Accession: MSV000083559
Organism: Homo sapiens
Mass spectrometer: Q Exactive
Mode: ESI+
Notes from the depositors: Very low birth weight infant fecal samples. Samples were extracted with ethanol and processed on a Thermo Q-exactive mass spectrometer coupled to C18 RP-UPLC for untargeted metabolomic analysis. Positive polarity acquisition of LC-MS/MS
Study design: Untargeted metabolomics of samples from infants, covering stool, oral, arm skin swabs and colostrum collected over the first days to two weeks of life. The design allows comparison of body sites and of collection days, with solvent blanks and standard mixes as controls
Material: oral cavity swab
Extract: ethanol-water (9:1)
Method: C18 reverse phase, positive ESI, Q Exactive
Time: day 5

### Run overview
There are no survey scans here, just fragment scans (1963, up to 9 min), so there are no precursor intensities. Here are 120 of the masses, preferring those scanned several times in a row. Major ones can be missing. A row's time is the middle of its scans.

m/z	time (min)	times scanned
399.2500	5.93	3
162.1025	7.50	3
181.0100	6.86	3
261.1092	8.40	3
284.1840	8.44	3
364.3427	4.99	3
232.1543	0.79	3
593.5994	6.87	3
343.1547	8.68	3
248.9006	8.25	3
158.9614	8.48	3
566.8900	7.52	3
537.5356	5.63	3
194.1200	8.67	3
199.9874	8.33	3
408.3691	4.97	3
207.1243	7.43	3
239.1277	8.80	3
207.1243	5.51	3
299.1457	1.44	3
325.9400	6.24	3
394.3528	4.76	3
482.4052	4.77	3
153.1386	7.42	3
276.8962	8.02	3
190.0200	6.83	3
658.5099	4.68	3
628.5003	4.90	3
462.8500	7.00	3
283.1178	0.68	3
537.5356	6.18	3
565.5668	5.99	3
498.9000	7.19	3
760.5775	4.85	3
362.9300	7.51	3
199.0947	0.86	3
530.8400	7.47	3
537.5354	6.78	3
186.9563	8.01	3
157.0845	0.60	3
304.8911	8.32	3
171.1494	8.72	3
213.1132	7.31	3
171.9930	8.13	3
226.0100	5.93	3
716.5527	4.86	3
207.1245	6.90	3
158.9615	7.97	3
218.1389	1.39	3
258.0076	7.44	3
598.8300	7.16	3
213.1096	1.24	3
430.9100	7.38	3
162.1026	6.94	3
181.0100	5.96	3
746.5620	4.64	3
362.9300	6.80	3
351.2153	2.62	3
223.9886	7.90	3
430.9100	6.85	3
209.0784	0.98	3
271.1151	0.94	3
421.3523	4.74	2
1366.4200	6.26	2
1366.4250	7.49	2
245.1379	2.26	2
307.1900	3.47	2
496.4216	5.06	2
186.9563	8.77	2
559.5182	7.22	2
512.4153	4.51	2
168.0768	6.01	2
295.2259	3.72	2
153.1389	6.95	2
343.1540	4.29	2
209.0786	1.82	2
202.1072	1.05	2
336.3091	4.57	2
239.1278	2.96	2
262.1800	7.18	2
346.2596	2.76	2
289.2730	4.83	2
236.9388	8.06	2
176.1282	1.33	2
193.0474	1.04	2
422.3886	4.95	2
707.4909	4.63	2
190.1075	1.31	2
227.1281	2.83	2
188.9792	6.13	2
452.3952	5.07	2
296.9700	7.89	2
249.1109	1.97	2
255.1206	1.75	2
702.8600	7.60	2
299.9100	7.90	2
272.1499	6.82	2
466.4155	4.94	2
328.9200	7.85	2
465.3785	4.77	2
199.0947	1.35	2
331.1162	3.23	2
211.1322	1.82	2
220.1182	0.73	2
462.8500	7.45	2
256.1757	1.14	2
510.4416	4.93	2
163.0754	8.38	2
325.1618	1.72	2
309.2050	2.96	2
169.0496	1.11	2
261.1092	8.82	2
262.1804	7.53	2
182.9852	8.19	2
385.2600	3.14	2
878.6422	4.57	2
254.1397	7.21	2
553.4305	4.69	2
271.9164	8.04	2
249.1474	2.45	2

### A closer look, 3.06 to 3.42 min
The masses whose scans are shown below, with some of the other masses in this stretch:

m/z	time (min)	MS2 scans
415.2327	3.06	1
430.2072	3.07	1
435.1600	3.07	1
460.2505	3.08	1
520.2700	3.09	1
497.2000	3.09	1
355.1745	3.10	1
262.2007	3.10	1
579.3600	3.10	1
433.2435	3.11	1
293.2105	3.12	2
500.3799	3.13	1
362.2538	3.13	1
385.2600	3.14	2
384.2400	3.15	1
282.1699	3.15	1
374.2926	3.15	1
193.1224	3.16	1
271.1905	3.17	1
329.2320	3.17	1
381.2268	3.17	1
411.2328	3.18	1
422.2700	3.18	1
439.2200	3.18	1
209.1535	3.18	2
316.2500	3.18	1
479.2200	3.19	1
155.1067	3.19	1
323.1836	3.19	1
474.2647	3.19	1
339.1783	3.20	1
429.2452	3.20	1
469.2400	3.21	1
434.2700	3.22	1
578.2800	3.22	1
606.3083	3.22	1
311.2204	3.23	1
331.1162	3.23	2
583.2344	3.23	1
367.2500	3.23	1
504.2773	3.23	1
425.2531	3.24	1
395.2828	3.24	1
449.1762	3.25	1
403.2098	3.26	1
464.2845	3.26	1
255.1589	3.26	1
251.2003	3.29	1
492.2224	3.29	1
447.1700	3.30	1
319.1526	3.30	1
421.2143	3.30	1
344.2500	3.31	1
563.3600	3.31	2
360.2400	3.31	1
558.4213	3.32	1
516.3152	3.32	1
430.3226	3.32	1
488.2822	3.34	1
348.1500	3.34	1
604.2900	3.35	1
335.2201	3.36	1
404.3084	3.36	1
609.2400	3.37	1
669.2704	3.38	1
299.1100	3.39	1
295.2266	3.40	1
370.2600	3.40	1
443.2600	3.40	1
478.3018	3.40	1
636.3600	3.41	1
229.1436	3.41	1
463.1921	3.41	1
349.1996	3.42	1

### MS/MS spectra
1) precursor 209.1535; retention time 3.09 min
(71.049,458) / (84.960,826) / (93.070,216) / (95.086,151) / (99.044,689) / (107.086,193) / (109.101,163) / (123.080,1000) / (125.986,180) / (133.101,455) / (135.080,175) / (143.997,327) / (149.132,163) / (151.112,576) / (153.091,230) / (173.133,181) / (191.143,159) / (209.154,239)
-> Ion C13H21O2+, likely [M+H]+ of C13H20O2; structure open. Estimated probability 0.78.
Assigned peaks: m/z 209.154 C13H21O2+ (precursor); m/z 191.143 C13H19O+; m/z 173.133 C13H17+; m/z 153.091 C9H13O2+; m/z 151.112 C10H15O+; m/z 149.132 C11H17+; m/z 135.080 C9H11O+; m/z 133.101 C10H13+; m/z 123.080 C8H11O+; m/z 109.101 C8H13+; m/z 107.086 C8H11+; m/z 99.044 C5H7O2+; m/z 95.086 C7H11+; m/z 93.070 C7H9+; m/z 71.049 C4H7O+
Ranked candidates for C13H20O2 [M+H]+: CC(=O)C=CC12OC1(C)CCCC2(C)C (0.07); CC(=O)C=CC1C(C)=CC(O)CC1(C)C (0.06); not listed (0.87)

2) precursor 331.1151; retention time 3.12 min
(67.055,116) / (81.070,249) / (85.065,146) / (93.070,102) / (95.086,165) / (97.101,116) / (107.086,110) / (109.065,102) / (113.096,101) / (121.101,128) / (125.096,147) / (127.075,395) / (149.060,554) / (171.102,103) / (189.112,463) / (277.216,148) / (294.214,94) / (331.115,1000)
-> Tentative composition C18H19O6+. This scan alone may not settle the call. Estimated probability 0.53.
Assigned peaks: m/z 331.115 C18H19O6+ (precursor); m/z 149.060 C9H9O2+; m/z 127.075 C7H11O2+; m/z 125.096 C8H13O+; m/z 121.101 C9H13+; m/z 113.096 C7H13O+; m/z 109.065 C7H9O+; m/z 107.086 C8H11+; m/z 97.101 C7H13+; m/z 95.086 C7H11+; m/z 93.070 C7H9+; m/z 85.065 C5H9O+; m/z 81.070 C6H9+; m/z 67.055 C5H7+

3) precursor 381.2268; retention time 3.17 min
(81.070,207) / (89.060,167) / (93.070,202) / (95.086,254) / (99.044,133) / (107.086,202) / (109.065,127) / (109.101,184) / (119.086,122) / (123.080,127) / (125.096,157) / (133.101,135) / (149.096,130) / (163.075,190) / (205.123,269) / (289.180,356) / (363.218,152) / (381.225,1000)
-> Ion formula C21H33O6+; adduct and structure open. This scan alone may not settle the call. Estimated probability 0.97.
Assigned peaks: m/z 381.225 C21H33O6+ (precursor); m/z 363.218 C21H31O5+; m/z 289.180 C18H25O3+; m/z 205.123 C13H17O2+; m/z 163.075 C10H11O2+; m/z 149.096 C10H13O+; m/z 133.101 C10H13+; m/z 125.096 C8H13O+; m/z 123.080 C8H11O+; m/z 119.086 C9H11+; m/z 109.101 C8H13+; m/z 109.065 C7H9O+; m/z 107.086 C8H11+; m/z 99.044 C5H7O2+; m/z 95.086 C7H11+; m/z 93.070 C7H9+; m/z 81.070 C6H9+

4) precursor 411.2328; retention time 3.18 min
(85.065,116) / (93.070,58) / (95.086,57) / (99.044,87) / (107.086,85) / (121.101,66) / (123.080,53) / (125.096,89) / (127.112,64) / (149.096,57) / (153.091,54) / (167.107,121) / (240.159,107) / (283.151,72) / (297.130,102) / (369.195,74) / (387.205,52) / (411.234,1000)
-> Fragments with one fitting formula: 121.101 C9H13+, 107.086 C8H11+, 95.086 C7H11+, 93.070 C7H9+. Ranked ion formulas (unconfirmed): C17H35N2O9+, score 0.14.

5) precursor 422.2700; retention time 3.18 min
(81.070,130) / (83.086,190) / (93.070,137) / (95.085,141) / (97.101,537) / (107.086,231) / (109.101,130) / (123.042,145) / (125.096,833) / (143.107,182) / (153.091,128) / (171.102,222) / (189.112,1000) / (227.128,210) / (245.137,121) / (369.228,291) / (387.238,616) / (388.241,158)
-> Fragments with one fitting formula: 109.101 C8H13+, 107.086 C8H11+, 97.101 C7H13+, 95.085 C7H11+, 93.070 C7H9+, 83.086 C6H11+, 81.070 C6H9+.

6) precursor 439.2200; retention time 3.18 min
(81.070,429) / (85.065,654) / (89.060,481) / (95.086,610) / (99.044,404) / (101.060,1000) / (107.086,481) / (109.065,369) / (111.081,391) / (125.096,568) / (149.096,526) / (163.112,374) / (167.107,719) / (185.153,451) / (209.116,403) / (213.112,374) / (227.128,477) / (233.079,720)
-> Fragments with one fitting formula: 107.086 C8H11+, 95.086 C7H11+, 89.060 C4H9O2+, 81.070 C6H9+.

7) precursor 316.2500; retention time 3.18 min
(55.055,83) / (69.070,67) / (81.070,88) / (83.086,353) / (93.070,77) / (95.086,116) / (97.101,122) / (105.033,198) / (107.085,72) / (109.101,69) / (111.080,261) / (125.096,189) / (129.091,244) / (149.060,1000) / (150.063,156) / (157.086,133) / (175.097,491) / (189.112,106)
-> Tentative composition C17H34NO4+. This scan alone may not settle the call. Estimated probability 0.66.
Assigned peaks: m/z 189.112 C9H17O4+; m/z 175.097 C8H15O4+; m/z 157.086 C8H13O3+; m/z 149.060 C9H9O2+; m/z 129.091 C7H13O2+; m/z 125.096 C8H13O+; m/z 111.080 C7H11O+; m/z 109.101 C8H13+; m/z 107.085 C8H11+; m/z 105.033 C7H5O+; m/z 97.101 C7H13+; m/z 95.086 C7H11+; m/z 93.070 C7H9+; m/z 83.086 C6H11+; m/z 81.070 C6H9+; m/z 69.070 C5H9+; m/z 55.055 C4H7+

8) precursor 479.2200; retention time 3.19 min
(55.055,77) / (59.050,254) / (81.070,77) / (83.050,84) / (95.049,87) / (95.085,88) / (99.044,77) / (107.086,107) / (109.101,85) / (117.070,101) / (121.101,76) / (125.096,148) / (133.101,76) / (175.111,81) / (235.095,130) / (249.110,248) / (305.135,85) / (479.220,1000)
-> Fragments with one fitting formula: 133.101 C10H13+, 121.101 C9H13+, 117.070 C9H9+, 109.101 C8H13+, 107.086 C8H11+, 95.085 C7H11+, 81.070 C6H9+, 59.050 C3H7O+, 55.055 C4H7+.

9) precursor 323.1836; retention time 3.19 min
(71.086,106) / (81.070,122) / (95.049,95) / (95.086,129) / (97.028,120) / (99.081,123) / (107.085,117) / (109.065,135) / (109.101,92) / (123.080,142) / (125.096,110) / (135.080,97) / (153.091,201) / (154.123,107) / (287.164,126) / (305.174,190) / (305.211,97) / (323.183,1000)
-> Tentative composition C18H27O5+. This scan alone may not settle the call. Estimated probability 0.80.
Assigned peaks: m/z 323.183 C18H27O5+ (precursor); m/z 305.174 C18H25O4+; m/z 287.164 C18H23O3+; m/z 153.091 C9H13O2+; m/z 135.080 C9H11O+; m/z 125.096 C8H13O+; m/z 123.080 C8H11O+; m/z 109.101 C8H13+; m/z 109.065 C7H9O+; m/z 107.085 C8H11+; m/z 99.081 C6H11O+; m/z 97.028 C5H5O2+; m/z 95.086 C7H11+; m/z 95.049 C6H7O+; m/z 81.070 C6H9+; m/z 71.086 C5H11+

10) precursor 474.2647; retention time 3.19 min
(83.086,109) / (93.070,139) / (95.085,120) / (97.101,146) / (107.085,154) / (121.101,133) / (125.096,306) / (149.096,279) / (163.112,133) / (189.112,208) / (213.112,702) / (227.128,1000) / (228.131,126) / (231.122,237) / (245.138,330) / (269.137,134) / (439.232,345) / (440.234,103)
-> Fragments with one fitting formula: 121.101 C9H13+, 107.085 C8H11+, 97.101 C7H13+, 95.085 C7H11+, 93.070 C7H9+, 83.086 C6H11+.

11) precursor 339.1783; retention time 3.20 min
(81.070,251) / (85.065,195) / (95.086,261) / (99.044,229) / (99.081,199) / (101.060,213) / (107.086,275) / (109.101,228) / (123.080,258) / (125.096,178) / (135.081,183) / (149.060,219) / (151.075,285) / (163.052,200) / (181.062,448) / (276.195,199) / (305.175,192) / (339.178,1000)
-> Ion C16H28NaO6+, likely [M+Na]+ of C16H28O6; structure open. This ion alone may not settle the call. Estimated probability 0.79.
Assigned peaks: m/z 339.178 C16H28NaO6+ (precursor); m/z 151.075 C9H11O2+; m/z 149.060 C9H9O2+; m/z 135.081 C9H11O+; m/z 125.096 C8H13O+; m/z 123.080 C8H11O+; m/z 109.101 C8H13+; m/z 107.086 C8H11+; m/z 101.060 C5H9O2+; m/z 99.081 C6H11O+; m/z 99.044 C5H7O2+; m/z 95.086 C7H11+; m/z 85.065 C5H9O+; m/z 81.070 C6H9+

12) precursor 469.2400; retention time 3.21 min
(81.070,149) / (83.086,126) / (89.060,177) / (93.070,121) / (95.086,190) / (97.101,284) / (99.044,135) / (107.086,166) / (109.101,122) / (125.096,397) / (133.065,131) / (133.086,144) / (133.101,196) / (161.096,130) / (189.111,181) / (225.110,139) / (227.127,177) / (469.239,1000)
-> Ion C22H38NaO9+, likely [M+Na]+ of C22H38O9; structure open. This scan alone may not settle the call. Estimated probability 0.85.
Assigned peaks: m/z 469.239 C22H38NaO9+ (precursor); m/z 227.127 C12H19O4+; m/z 225.110 C10H18NaO4+; m/z 189.111 C9H17O4+; m/z 161.096 C11H13O+; m/z 133.101 C10H13+; m/z 133.086 C6H13O3+; m/z 133.065 C9H9O+; m/z 125.096 C8H13O+; m/z 109.101 C8H13+; m/z 107.086 C8H11+; m/z 99.044 C5H7O2+; m/z 97.101 C7H13+; m/z 95.086 C7H11+; m/z 93.070 C7H9+; m/z 89.060 C4H9O2+; m/z 83.086 C6H11+; m/z 81.070 C6H9+

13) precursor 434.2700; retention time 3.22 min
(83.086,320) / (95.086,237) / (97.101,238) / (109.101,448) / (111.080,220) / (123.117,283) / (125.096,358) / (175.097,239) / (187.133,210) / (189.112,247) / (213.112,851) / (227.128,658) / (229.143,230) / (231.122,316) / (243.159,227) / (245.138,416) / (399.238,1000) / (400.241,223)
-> Fragments with one fitting formula: 123.117 C9H15+, 109.101 C8H13+, 97.101 C7H13+, 95.086 C7H11+, 83.086 C6H11+.

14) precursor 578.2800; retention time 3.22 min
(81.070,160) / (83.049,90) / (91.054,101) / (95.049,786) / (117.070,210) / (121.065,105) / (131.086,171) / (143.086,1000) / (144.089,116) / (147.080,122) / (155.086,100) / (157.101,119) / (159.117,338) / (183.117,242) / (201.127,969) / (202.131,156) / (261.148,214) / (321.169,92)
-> Ion C26H44NO13+, likely [M+NH4]+ of C26H40O13; structure open. Estimated probability 0.88.
Assigned peaks: m/z 321.169 C18H25O5+; m/z 261.148 C16H21O3+; m/z 201.127 C14H17O+; m/z 183.117 C14H15+; m/z 159.117 C12H15+; m/z 157.101 C12H13+; m/z 155.086 C12H11+; m/z 147.080 C10H11O+; m/z 143.086 C11H11+; m/z 131.086 C10H11+; m/z 121.065 C8H9O+; m/z 117.070 C9H9+; m/z 95.049 C6H7O+; m/z 91.054 C7H7+; m/z 83.049 C5H7O+; m/z 81.070 C6H9+

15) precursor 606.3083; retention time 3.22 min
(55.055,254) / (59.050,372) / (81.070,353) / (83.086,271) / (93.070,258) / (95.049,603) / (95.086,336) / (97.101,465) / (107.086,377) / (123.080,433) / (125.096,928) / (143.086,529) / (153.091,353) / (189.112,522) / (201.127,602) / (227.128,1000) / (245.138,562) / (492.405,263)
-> Fragments with one fitting formula: 143.086 C11H11+, 107.086 C8H11+, 97.101 C7H13+, 95.086 C7H11+, 93.070 C7H9+, 83.086 C6H11+, 81.070 C6H9+, 59.050 C3H7O+, 55.055 C4H7+.

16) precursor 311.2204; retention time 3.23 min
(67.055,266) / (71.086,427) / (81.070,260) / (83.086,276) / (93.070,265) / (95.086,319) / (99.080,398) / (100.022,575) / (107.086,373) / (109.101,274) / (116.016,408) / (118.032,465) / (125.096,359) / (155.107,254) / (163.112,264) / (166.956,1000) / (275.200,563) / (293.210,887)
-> Tentative composition C18H31O4+. Estimated probability 0.59.
Assigned peaks: m/z 293.210 C18H29O3+; m/z 275.200 C18H27O2+; m/z 163.112 C11H15O+; m/z 155.107 C9H15O2+; m/z 125.096 C8H13O+; m/z 109.101 C8H13+; m/z 107.086 C8H11+; m/z 99.080 C6H11O+; m/z 95.086 C7H11+; m/z 93.070 C7H9+; m/z 83.086 C6H11+; m/z 81.070 C6H9+; m/z 71.086 C5H11+; m/z 67.055 C5H7+

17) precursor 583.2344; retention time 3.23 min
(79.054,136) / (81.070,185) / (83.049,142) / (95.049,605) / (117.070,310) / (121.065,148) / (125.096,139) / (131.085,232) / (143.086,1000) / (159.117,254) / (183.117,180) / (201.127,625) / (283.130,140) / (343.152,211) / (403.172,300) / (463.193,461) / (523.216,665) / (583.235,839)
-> Elutes with scan 14, and the two masses fit one molecule, C26H40O13, as [M+NH4]+ there and [M+Na]+ here. That would make the ion C26H40NaO13+.
Assigned peaks: m/z 583.235 C26H40NaO13+ (precursor); m/z 523.216 C24H36NaO11+; m/z 463.193 C22H32NaO9+; m/z 403.172 C20H28NaO7+; m/z 343.152 C18H24NaO5+; m/z 283.130 C16H20NaO3+; m/z 201.127 C14H17O+; m/z 183.117 C14H15+; m/z 159.117 C12H15+; m/z 143.086 C11H11+; m/z 131.085 C10H11+; m/z 125.096 C8H13O+; m/z 121.065 C8H9O+; m/z 117.070 C9H9+; m/z 95.049 C6H7O+; m/z 83.049 C5H7O+; m/z 81.070 C6H9+; m/z 79.054 C6H7+

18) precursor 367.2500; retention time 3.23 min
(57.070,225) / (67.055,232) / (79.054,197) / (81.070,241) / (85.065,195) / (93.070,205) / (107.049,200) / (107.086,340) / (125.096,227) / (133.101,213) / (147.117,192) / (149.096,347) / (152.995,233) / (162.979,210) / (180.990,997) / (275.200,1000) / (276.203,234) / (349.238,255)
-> A weak lead: MG 18:4;O, C21H34O5, [M+H]+. Estimated probability 0.68.
Assigned peaks: m/z 349.238 C21H33O4+; m/z 275.200 C18H27O2+; m/z 149.096 C10H13O+; m/z 147.117 C11H15+; m/z 133.101 C10H13+; m/z 125.096 C8H13O+; m/z 107.086 C8H11+; m/z 107.049 C7H7O+; m/z 93.070 C7H9+; m/z 85.065 C5H9O+; m/z 81.070 C6H9+; m/z 79.054 C6H7+; m/z 67.055 C5H7+; m/z 57.070 C4H9+

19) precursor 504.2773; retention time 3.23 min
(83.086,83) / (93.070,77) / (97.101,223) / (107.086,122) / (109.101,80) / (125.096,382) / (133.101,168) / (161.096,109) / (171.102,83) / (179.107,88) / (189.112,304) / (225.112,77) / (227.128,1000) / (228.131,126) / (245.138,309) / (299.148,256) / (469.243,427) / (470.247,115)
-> Ion C24H42NO10+, likely [M+NH4]+ of C24H38O10; structure open. This scan alone may not settle the call. Estimated probability 0.74.
Assigned peaks: m/z 469.243 C24H37O9+; m/z 299.148 C15H23O6+; m/z 245.138 C12H21O5+; m/z 227.128 C12H19O4+; m/z 225.112 C12H17O4+; m/z 189.112 C9H17O4+; m/z 179.107 C11H15O2+; m/z 171.102 C9H15O3+; m/z 161.096 C11H13O+; m/z 133.101 C10H13+; m/z 125.096 C8H13O+; m/z 109.101 C8H13+; m/z 107.086 C8H11+; m/z 97.101 C7H13+; m/z 93.070 C7H9+; m/z 83.086 C6H11+

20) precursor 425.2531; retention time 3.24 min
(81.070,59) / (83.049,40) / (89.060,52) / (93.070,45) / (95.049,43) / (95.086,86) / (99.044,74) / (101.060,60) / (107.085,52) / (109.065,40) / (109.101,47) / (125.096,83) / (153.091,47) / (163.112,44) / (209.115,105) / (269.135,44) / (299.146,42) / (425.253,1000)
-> Tentative composition C21H38NaO7+. This scan alone may not settle the call. Estimated probability 0.71.
Assigned peaks: m/z 425.253 C21H38NaO7+ (precursor); m/z 299.146 C13H24NaO6+; m/z 269.135 C12H22NaO5+; m/z 209.115 C10H18NaO3+; m/z 163.112 C11H15O+; m/z 153.091 C9H13O2+; m/z 125.096 C8H13O+; m/z 109.101 C8H13+; m/z 109.065 C7H9O+; m/z 107.085 C8H11+; m/z 101.060 C5H9O2+; m/z 99.044 C5H7O2+; m/z 95.086 C7H11+; m/z 95.049 C6H7O+; m/z 93.070 C7H9+; m/z 89.060 C4H9O2+; m/z 83.049 C5H7O+; m/z 81.070 C6H9+

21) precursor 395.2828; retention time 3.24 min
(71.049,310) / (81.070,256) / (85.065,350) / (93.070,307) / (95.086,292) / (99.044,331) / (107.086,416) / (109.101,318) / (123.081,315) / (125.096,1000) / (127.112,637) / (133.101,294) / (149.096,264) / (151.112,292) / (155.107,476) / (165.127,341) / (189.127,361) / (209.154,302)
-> Fragments with one fitting formula: 133.101 C10H13+, 109.101 C8H13+, 107.086 C8H11+, 95.086 C7H11+, 93.070 C7H9+, 81.070 C6H9+. Ranked ion formulas (unconfirmed): C20H43O5S+, score 0.44.

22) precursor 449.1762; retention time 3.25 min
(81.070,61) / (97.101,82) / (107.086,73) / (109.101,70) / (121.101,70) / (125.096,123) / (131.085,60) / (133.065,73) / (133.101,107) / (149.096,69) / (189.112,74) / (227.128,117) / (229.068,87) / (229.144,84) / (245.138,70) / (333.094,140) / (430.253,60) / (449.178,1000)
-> Tentative composition C21H30NaO9+. This ion alone may not settle the call. Estimated probability 0.66.
Assigned peaks: m/z 449.178 C21H30NaO9+ (precursor); m/z 333.094 C15H18NaO7+; m/z 245.138 C12H21O5+; m/z 229.144 C12H21O4+; m/z 229.068 C8H14NaO6+; m/z 227.128 C12H19O4+; m/z 189.112 C9H17O4+; m/z 149.096 C10H13O+; m/z 133.101 C10H13+; m/z 133.065 C9H9O+; m/z 131.085 C10H11+; m/z 125.096 C8H13O+; m/z 121.101 C9H13+; m/z 109.101 C8H13+; m/z 107.086 C8H11+; m/z 97.101 C7H13+; m/z 81.070 C6H9+

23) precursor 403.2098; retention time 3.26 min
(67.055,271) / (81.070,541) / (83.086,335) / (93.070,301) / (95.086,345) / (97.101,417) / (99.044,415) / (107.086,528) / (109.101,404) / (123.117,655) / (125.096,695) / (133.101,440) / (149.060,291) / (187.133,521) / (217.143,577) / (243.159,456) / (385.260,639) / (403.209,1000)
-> A weak lead: MG 18:5;O2, C21H32O6, [M+Na]+. This ion alone may not settle the call. Estimated probability 0.69.
Assigned peaks: m/z 403.209 C21H32NaO6+ (precursor); m/z 243.159 C13H23O4+; m/z 217.143 C11H21O4+; m/z 187.133 C10H19O3+; m/z 149.060 C9H9O2+; m/z 133.101 C10H13+; m/z 125.096 C8H13O+; m/z 123.117 C9H15+; m/z 109.101 C8H13+; m/z 107.086 C8H11+; m/z 99.044 C5H7O2+; m/z 97.101 C7H13+; m/z 95.086 C7H11+; m/z 93.070 C7H9+; m/z 83.086 C6H11+; m/z 81.070 C6H9+; m/z 67.055 C5H7+

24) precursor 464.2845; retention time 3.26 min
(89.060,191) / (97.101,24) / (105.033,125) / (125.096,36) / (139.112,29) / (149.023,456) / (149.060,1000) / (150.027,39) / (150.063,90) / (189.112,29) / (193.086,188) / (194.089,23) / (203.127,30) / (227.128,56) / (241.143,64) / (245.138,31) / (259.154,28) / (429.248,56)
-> Appears at about the same time as scan 12, and together they fit one molecule, C22H38O9, as [M+Na]+ there and [M+NH4]+ here. So this ion is probably C22H42NO9+.
Assigned peaks: m/z 429.248 C22H37O8+; m/z 241.143 C13H21O4+; m/z 227.128 C12H19O4+; m/z 193.086 C11H13O3+; m/z 149.060 C9H9O2+; m/z 149.023 C8H5O3+; m/z 105.033 C7H5O+; m/z 89.060 C4H9O2+

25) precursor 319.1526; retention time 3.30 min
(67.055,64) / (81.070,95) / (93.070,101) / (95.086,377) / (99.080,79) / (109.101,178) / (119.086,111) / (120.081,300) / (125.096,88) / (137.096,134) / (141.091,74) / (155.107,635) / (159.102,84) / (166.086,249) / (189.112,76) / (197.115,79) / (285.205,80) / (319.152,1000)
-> Fragments with one fitting formula: 159.102 C8H15O3+, 120.081 C8H10N+, 119.086 C9H11+, 109.101 C8H13+, 95.086 C7H11+, 93.070 C7H9+, 81.070 C6H9+, 67.055 C5H7+.

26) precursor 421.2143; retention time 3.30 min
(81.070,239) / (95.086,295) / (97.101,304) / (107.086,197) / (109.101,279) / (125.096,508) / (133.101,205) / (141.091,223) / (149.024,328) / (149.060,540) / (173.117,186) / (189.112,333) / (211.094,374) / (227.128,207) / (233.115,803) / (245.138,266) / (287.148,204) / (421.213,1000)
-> Fragments with one fitting formula: 133.101 C10H13+, 109.101 C8H13+, 107.086 C8H11+, 97.101 C7H13+, 95.086 C7H11+, 81.070 C6H9+.

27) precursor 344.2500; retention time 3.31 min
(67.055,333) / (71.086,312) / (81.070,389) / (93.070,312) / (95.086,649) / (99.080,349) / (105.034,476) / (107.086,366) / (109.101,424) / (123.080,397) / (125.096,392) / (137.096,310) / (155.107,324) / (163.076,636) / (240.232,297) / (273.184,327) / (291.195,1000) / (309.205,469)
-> Fragments with one fitting formula: 109.101 C8H13+, 107.086 C8H11+, 95.086 C7H11+, 93.070 C7H9+, 81.070 C6H9+, 71.086 C5H11+, 67.055 C5H7+.

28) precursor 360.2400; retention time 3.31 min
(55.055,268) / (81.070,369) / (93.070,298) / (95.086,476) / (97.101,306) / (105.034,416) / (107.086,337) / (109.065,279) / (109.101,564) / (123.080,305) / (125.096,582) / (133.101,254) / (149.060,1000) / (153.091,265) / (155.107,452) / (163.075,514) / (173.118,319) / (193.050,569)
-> Ion C18H34NO6+, likely [M+NH4]+ of C18H30O6; structure open. Estimated probability 0.81.
Assigned peaks: m/z 193.050 C10H9O4+; m/z 173.118 C9H17O3+; m/z 163.075 C10H11O2+; m/z 155.107 C9H15O2+; m/z 153.091 C9H13O2+; m/z 149.060 C9H9O2+; m/z 133.101 C10H13+; m/z 125.096 C8H13O+; m/z 123.080 C8H11O+; m/z 109.101 C8H13+; m/z 109.065 C7H9O+; m/z 107.086 C8H11+; m/z 105.034 C7H5O+; m/z 97.101 C7H13+; m/z 95.086 C7H11+; m/z 93.070 C7H9+; m/z 81.070 C6H9+; m/z 55.055 C4H7+

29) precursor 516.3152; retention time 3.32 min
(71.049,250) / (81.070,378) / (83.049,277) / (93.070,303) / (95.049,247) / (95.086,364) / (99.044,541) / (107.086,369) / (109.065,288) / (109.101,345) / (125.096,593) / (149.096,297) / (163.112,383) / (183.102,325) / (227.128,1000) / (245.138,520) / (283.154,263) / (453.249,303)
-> Tentative composition C26H46NO9+. Estimated probability 0.51.
Assigned peaks: m/z 453.249 C24H37O8+; m/z 283.154 C15H23O5+; m/z 245.138 C12H21O5+; m/z 227.128 C12H19O4+; m/z 183.102 C10H15O3+; m/z 163.112 C11H15O+; m/z 149.096 C10H13O+; m/z 125.096 C8H13O+; m/z 109.101 C8H13+; m/z 109.065 C7H9O+; m/z 107.086 C8H11+; m/z 99.044 C5H7O2+; m/z 95.086 C7H11+; m/z 95.049 C6H7O+; m/z 93.070 C7H9+; m/z 83.049 C5H7O+; m/z 81.070 C6H9+; m/z 71.049 C4H7O+
Ranked candidates for C26H42O9 [M+NH4]+: Pseudomonic acid D, CC(=CC(=O)OCCCCC=CCCC(=O)O)CC1OCC(CC2OC2C(C)C(C)O)C(O)C1O (0.43); not listed (0.57)

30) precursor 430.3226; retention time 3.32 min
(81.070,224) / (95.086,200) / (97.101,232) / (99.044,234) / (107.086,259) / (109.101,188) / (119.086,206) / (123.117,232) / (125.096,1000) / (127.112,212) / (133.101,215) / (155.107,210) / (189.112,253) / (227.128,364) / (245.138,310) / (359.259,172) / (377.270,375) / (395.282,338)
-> Fragments with one fitting formula: 133.101 C10H13+, 123.117 C9H15+, 119.086 C9H11+, 109.101 C8H13+, 107.086 C8H11+, 97.101 C7H13+, 95.086 C7H11+, 81.070 C6H9+.

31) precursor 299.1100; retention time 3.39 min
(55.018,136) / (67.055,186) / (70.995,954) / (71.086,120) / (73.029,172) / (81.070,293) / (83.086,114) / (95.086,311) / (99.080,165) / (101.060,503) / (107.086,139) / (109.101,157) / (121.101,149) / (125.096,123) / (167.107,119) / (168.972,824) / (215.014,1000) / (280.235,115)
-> Tentative composition C14H19O7+. The call may need more than this one scan. Some main peaks are unassigned, so the spectrum may be mixed.

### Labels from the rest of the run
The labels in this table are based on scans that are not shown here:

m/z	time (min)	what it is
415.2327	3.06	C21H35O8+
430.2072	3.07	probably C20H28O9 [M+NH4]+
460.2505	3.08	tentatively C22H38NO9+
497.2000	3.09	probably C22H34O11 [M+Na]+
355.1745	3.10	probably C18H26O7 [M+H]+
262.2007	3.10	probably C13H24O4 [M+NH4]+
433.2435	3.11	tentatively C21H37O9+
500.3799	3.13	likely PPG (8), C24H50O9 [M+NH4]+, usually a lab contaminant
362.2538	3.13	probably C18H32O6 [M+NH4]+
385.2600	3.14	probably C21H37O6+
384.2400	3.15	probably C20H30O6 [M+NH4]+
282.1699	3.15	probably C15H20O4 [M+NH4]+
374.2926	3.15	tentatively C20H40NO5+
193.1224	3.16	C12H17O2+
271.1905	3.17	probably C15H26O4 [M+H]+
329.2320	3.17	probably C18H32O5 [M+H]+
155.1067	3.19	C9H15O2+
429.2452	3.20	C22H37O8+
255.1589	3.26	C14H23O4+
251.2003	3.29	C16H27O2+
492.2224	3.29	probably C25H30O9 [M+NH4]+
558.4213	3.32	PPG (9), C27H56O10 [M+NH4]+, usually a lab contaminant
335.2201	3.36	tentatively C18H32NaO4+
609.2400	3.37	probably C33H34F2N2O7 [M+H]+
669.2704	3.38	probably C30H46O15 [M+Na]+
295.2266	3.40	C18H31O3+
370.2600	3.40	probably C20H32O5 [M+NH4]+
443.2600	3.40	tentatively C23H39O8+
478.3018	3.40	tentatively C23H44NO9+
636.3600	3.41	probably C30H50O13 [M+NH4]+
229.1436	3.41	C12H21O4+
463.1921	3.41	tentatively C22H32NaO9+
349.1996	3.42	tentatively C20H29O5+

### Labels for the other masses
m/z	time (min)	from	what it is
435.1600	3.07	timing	probably [M+Na]+ of the molecule that gives 430.2072 (C20H28O9)
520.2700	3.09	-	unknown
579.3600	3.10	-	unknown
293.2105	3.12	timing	probably [M+H-2H2O]+ of the molecule that gives 329.2320 (C18H32O5)
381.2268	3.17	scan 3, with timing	probably [M+H]+ of the molecule that gives 403.2098 (tentatively MG 18:5;O2)
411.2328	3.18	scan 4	unknown
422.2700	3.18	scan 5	unknown
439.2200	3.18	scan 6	unknown
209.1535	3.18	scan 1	probably C13H20O2 [M+H]+
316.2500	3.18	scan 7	tentatively C17H34NO4+
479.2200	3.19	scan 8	unknown
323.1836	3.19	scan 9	tentatively C18H27O5+
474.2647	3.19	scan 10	unknown
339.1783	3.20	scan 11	probably C16H28O6 [M+Na]+
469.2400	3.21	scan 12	probably C22H38O9 [M+Na]+
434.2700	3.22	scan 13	unknown
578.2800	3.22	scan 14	probably C26H40O13 [M+NH4]+
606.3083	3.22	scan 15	unknown
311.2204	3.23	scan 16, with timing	probably [M+H-H2O]+ of the molecule that gives 329.2320 (C18H32O5)
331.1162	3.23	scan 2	tentatively C18H19O6+
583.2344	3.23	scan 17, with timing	probably [M+Na]+ of the molecule that gives 578.2800 (C26H40O13)
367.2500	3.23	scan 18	tentatively MG 18:4;O, C21H34O5 [M+H]+
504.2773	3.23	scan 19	probably C24H38O10 [M+NH4]+
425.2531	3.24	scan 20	tentatively C21H38NaO7+
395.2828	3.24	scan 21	unknown
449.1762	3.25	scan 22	tentatively C21H30NaO9+
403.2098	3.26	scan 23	tentatively MG 18:5;O2, C21H32O6 [M+Na]+
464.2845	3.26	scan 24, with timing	probably [M+NH4]+ of the molecule that gives 469.2400 (C22H38O9)
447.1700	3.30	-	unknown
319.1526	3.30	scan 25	unknown
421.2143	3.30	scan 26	unknown
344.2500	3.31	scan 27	unknown
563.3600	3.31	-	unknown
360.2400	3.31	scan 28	probably C18H30O6 [M+NH4]+
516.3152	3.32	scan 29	tentatively C26H46NO9+
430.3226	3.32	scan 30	unknown
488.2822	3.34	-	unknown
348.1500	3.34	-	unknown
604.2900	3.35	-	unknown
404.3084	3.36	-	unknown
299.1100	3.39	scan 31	tentatively C14H19O7+ (the spectrum may be mixed)

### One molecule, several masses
- At 3.07 min, 2 masses probably come from one molecule, C20H28O9: 430.2072 [M+NH4]+ and 435.1600 [M+Na]+.
- At 3.17 min, 3 masses probably come from one molecule, C18H32O5: 329.2320 [M+H]+, 311.2204 [M+H-H2O]+ and 293.2105 [M+H-2H2O]+.
- At 3.21 min, 2 masses probably come from one molecule, C22H38O9: 469.2400 [M+Na]+ and 464.2845 [M+NH4]+.
- At 3.22 min, 2 masses probably come from one molecule, C26H40O13: 578.2800 [M+NH4]+ and 583.2344 [M+Na]+.
- At 3.26 min, 2 masses probably come from one molecule, tentatively MG 18:5;O2 (C21H32O6): 403.2098 [M+Na]+ and 381.2268 [M+H]+.